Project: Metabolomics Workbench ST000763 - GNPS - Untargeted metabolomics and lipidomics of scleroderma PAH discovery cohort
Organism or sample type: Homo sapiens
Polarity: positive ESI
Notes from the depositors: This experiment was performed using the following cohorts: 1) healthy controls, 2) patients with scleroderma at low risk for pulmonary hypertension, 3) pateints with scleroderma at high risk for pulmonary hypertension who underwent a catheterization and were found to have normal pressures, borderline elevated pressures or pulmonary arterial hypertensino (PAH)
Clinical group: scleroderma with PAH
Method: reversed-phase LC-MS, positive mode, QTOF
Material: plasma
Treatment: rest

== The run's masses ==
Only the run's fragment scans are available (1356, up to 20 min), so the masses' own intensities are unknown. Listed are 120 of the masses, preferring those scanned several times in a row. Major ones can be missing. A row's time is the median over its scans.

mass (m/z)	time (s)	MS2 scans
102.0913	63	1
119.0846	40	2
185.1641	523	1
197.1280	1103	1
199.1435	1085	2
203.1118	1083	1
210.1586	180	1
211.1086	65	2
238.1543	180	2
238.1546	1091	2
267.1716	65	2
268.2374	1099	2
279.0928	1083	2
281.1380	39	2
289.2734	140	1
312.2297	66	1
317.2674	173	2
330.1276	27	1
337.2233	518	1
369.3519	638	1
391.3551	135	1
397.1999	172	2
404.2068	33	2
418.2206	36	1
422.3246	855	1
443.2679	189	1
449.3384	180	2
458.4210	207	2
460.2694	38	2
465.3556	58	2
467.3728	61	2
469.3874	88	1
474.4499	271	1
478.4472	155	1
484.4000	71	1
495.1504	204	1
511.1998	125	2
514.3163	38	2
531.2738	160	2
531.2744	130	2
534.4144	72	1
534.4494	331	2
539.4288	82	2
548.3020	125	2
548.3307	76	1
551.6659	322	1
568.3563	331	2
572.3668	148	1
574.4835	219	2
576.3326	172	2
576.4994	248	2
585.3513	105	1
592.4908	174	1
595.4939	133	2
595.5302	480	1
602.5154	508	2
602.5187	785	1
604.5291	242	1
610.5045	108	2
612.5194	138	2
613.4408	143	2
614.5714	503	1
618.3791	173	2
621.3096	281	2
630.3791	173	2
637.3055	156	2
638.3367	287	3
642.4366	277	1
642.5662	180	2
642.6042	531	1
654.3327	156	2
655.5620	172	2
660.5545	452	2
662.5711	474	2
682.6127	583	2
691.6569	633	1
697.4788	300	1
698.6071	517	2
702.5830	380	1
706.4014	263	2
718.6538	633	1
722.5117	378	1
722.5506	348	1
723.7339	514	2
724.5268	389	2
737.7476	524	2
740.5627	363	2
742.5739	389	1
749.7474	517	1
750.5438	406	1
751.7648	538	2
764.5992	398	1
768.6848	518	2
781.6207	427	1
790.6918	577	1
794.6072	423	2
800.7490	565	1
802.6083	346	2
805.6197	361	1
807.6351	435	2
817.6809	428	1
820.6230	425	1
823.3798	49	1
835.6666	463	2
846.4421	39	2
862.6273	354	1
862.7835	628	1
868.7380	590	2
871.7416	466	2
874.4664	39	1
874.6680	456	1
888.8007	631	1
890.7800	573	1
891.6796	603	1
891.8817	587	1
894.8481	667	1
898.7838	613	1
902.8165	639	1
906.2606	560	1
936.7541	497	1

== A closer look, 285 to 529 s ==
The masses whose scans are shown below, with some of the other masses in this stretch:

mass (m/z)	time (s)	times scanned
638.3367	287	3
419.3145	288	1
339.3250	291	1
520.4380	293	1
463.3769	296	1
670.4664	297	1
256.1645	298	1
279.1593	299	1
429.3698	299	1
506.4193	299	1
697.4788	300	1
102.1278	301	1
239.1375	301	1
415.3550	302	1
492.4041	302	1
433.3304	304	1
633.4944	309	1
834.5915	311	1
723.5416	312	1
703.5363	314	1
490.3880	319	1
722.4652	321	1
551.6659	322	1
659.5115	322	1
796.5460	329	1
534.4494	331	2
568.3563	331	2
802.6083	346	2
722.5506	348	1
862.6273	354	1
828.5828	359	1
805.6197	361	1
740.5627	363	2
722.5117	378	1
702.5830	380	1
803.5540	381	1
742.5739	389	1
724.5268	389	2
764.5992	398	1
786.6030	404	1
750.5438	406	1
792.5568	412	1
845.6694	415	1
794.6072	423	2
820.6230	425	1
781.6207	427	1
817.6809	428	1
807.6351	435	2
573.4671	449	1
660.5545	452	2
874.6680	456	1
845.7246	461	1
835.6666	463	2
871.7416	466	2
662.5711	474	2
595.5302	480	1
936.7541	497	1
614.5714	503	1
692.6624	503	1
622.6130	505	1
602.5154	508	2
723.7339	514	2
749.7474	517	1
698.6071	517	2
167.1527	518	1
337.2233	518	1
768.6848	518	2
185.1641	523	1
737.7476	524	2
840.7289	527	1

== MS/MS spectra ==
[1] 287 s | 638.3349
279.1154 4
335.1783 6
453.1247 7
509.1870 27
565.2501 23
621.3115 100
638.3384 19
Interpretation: Ion formula probably C33H54NO7P2+. Estimated probability 0.59.
Annotated peaks: 453.1247: C21H27O7P2+ loss of C12H27N; 509.1870: C25H35O7P2+ loss of C8H19N; 565.2501: C29H43O7P2+ loss of C4H11N; 621.3115: C33H51O7P2+ loss of NH3; 638.3384: C33H54NO7P2+ (precursor)
Chance of each structure for C33H50O7P2 [M+NH4]+: CC(C)(C)c1ccc(OP2OCC3(CO2)COP(=O)(Oc2ccc(C(C)(C)C)cc2C(C)(C)C)OC3)c(C(C)(C)C)c1: 39%; not listed: 61%

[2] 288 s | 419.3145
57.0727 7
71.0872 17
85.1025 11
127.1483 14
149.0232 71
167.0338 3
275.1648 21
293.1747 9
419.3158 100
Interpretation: Likely Diisononyl phthalate, CC(C)CCCCCCOC(=O)c1ccccc1C(=O)OCCCCCCC(C)C or a close isomer (C26H42O4, [M+H]+). Estimated probability 0.76. Class: Benzene and substituted derivatives.
Annotated peaks: 127.1483: C9H19+; 149.0232: C8H5O3+; 167.0338: C8H7O4+; 275.1648: C17H23O3+ loss of C9H20O; 293.1747: C17H25O4+ loss of C9H18; 419.3158: C26H43O4+ (precursor)

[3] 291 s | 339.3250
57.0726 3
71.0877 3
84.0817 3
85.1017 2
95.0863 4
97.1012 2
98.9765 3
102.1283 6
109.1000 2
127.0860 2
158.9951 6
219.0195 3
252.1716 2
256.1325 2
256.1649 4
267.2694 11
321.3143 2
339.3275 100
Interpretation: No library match. No formula scored well. Precursor loses H2O to 321.3143. Fragments with one fitting formula: 102.1283 C6H16N+, 97.1012 C7H13+, 95.0863 C7H11+, 85.1017 C6H13+, 84.0817 C5H10N+.

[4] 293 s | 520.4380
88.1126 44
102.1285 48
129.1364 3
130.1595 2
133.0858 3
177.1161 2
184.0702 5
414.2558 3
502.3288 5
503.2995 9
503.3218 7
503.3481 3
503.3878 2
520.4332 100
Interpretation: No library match. Ranked ion formulas (unconfirmed): C29H62NO4S+ 0.29; C32H58NO4+ 0.23. Fragments with one fitting formula: 130.1595 C8H20N+, 102.1285 C6H16N+, 88.1126 C5H14N+.

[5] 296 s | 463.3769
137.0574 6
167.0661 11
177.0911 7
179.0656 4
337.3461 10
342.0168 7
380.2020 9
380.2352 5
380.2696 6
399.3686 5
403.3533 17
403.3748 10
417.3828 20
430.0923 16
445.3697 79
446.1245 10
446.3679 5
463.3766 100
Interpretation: Ion C29H51O4+, likely [M+H]+ of C29H50O4; structure open.

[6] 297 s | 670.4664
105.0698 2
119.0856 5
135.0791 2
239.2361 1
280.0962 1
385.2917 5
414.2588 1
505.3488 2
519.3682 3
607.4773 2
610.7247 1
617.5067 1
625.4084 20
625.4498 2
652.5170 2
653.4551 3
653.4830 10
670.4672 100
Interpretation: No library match. No formula scored well. Precursor loses C2H7N to 625.4084. Fragments with one fitting formula: 119.0856 C9H11+, 105.0698 C8H9+.

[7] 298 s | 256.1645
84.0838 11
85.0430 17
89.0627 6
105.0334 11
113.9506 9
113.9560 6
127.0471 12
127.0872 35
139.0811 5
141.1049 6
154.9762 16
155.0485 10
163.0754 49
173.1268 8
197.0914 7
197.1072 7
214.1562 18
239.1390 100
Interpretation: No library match. Ranked ion formulas (unconfirmed): C12H22N3O3+ 0.94. If right, neutral C12H21N3O3, [M+H]+. Under C12H22N3O3+: fragment formulas: 239.1390 C12H19N2O3+, 197.0914 C9H13N2O3+, 163.0754 C10H11O2+, 127.0872 C6H11N2O+, 105.0334 C7H5O+. Precursor loses NH3 to 239.1390.

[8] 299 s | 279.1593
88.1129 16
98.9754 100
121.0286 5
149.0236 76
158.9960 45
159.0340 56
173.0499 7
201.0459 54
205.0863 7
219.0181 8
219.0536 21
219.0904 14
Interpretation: Probably not a sample metabolite as such: calcium adduct ion, CaC10H27N2O4+. Estimated probability 0.73.

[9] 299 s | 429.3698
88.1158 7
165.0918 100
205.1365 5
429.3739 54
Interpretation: Ion formula probably C29H49O2+. A better scan would help confirm this. Estimated probability 0.72.
Annotated peaks: 165.0918: C10H13O2+; 429.3739: C29H49O2+ (precursor)

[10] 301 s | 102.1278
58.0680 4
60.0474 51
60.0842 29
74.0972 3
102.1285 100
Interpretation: Ion formula probably C6H16N+.

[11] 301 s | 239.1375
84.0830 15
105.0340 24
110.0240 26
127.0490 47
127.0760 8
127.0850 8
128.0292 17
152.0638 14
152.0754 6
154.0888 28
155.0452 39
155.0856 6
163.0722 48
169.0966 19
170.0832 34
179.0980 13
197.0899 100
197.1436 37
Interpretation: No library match. No formula scored well. Precursor loses C3H6 to 197.0899. Fragments with one fitting formula: 155.0452 C6H7N2O3+, 127.0760 C7H11O2+, 110.0240 C5H4NO2+.

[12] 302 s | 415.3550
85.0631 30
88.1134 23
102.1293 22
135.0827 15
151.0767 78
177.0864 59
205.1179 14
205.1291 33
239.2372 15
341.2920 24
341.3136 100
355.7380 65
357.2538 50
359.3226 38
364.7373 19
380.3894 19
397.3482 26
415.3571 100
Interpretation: Ion formula probably C28H47O2+. A better scan would help confirm this.

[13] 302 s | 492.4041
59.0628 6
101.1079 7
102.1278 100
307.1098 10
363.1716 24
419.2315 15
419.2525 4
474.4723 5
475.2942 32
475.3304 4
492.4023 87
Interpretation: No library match. No formula scored well. Fragments with one fitting formula: 102.1278 C6H16N+, 101.1079 C5H13N2+.

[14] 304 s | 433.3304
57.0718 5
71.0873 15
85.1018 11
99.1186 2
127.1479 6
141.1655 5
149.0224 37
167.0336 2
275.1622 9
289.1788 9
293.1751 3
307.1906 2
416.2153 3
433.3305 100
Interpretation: Ion formula C27H45O4+; adduct and structure open. A better scan would help confirm this.

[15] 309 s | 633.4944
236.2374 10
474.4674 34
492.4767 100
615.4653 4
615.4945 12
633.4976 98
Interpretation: Probably PE-Cer 32:1;O2, C34H69N2O6P, as [M+H]+. A better scan would help confirm this. Estimated probability 0.71.
Annotated peaks: 236.2374: C16H30N+; 474.4674: C32H60NO+; 492.4767: C32H62NO2+ loss of C2H8NO4P; 633.4976: C34H70N2O6P+ (precursor)

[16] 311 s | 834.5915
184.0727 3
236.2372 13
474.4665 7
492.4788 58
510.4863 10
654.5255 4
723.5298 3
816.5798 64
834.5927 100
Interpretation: A weak lead: Hex2Cer 32:1;O2, C44H83NO13, [M+H]+. Estimated probability 0.57.
Annotated peaks: 236.2372: C16H30N+; 474.4665: C32H60NO+; 492.4788: C32H62NO2+; 510.4863: C32H64NO3+; 816.5798: C44H82NO12+ loss of H2O; 834.5927: C44H84NO13+ (precursor)

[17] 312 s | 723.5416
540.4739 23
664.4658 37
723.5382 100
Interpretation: A weak lead: SM 34:2;O2, C39H77N2O6P, [M+Na]+. Estimated probability 0.55.
Annotated peaks: 540.4739: C34H63NNaO2+ loss of C5H14NO4P; 664.4658: C36H68NNaO6P+ loss of C3H9N; 723.5382: C39H77N2NaO6P+ (precursor)

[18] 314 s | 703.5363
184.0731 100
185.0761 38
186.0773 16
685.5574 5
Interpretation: A weak lead: SM 33:2;O3, C38H75N2O7P, [M+H]+. Estimated probability 0.57.
Annotated peaks: 184.0731: C5H15NO4P+

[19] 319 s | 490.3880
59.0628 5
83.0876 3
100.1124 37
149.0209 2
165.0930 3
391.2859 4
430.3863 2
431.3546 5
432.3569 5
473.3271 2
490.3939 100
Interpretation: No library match. Ranked ion formulas (unconfirmed): C30H52NO4+ 0.53. If right, neutral C30H51NO4, [M+H]+. Under C30H52NO4+: assigned product ions: 431.3546 C28H47O3+, 391.2859 C24H39O4+, 100.1124 C6H14N+.

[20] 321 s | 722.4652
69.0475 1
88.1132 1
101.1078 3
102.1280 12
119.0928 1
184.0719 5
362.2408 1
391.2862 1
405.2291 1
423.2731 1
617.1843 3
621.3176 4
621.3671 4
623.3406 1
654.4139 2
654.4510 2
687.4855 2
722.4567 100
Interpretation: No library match. No formula scored well. Fragments with one fitting formula: 102.1280 C6H16N+, 101.1078 C5H13N2+.

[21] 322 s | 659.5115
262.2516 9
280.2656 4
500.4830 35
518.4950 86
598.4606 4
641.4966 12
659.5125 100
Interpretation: A weak lead: PE-Cer 34:2;O2, C36H71N2O6P, [M+H]+. Estimated probability 0.52.
Annotated peaks: 262.2516: C18H32N+; 500.4830: C34H62NO+; 518.4950: C34H64NO2+ loss of C2H8NO4P; 598.4606: C34H65NO5P+ loss of C2H7NO; 659.5125: C36H72N2O6P+ (precursor)

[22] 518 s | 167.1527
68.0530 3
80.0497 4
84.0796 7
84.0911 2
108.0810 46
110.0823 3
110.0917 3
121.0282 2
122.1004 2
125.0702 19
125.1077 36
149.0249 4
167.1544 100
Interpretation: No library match. No formula scored well. Fragments with one fitting formula: 125.1077 C7H13N2+, 108.0810 C7H10N+, 80.0497 C5H6N+.

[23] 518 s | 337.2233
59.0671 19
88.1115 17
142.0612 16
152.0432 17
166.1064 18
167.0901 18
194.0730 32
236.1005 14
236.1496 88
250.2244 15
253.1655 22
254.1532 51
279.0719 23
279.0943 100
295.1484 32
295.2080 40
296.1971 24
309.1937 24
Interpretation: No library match. No formula scored well. Precursor loses C2H4 to 309.1937. Fragments with one fitting formula: 88.1115 C5H14N+.

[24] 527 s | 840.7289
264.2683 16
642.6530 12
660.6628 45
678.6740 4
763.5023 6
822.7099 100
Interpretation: Ion formula C50H98NO8+; adduct and structure open.

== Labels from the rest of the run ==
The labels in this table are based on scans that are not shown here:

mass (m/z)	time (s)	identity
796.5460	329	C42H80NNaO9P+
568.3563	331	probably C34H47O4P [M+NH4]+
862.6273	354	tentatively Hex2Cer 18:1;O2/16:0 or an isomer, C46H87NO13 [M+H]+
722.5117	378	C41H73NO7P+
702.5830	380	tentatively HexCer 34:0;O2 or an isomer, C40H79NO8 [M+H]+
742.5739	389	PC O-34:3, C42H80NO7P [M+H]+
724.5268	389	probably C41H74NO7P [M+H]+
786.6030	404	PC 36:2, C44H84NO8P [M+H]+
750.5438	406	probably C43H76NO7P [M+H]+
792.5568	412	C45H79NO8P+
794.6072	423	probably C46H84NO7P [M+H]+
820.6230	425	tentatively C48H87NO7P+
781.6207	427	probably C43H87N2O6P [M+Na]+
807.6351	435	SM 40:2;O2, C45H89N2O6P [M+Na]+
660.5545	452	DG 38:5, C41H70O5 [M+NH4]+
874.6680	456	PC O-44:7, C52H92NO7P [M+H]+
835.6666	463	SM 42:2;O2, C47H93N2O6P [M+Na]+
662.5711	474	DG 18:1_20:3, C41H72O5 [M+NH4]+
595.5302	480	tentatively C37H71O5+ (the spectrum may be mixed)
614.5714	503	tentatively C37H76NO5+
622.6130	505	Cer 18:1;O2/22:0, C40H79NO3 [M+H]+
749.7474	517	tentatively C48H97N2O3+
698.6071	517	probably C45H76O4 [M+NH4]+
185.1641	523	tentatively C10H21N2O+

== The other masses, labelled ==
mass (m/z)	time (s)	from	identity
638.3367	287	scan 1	tentatively C33H54NO7P2+
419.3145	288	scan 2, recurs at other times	likely Diisononyl phthalate or an isomer, C26H42O4 [M+H]+, usually a lab contaminant (perhaps background, or a peak's tail)
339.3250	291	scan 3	unknown
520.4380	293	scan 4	unknown
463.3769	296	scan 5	probably C29H50O4 [M+H]+
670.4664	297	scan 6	unknown
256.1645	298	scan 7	unknown
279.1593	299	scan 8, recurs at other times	probably a calcium adduct ion (perhaps background, or a peak's tail)
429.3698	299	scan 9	tentatively C29H49O2+
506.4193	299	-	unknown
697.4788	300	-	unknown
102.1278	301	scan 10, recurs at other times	tentatively C6H16N+ (perhaps background, or a peak's tail)
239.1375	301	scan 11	unknown
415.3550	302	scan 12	tentatively C28H47O2+
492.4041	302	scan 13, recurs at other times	unknown (perhaps background, or a peak's tail)
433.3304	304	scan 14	probably C27H45O4+
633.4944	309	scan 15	likely PE-Cer 32:1;O2, C34H69N2O6P [M+H]+
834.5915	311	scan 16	tentatively Hex2Cer 32:1;O2, C44H83NO13 [M+H]+
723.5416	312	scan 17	tentatively SM 34:2;O2, C39H77N2O6P [M+Na]+
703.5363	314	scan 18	tentatively SM 33:2;O3, C38H75N2O7P [M+H]+
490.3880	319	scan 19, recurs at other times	unknown (perhaps background, or a peak's tail)
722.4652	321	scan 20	unknown
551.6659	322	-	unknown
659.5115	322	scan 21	tentatively PE-Cer 34:2;O2, C36H71N2O6P [M+H]+
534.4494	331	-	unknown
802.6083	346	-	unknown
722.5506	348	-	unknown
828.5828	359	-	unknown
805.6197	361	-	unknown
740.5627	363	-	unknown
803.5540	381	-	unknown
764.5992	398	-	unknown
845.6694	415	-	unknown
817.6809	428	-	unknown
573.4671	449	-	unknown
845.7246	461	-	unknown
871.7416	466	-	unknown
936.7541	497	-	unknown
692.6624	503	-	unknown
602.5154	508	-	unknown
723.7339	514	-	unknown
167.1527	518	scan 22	unknown
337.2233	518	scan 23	unknown
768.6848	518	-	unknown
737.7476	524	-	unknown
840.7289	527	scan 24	probably C50H98NO8+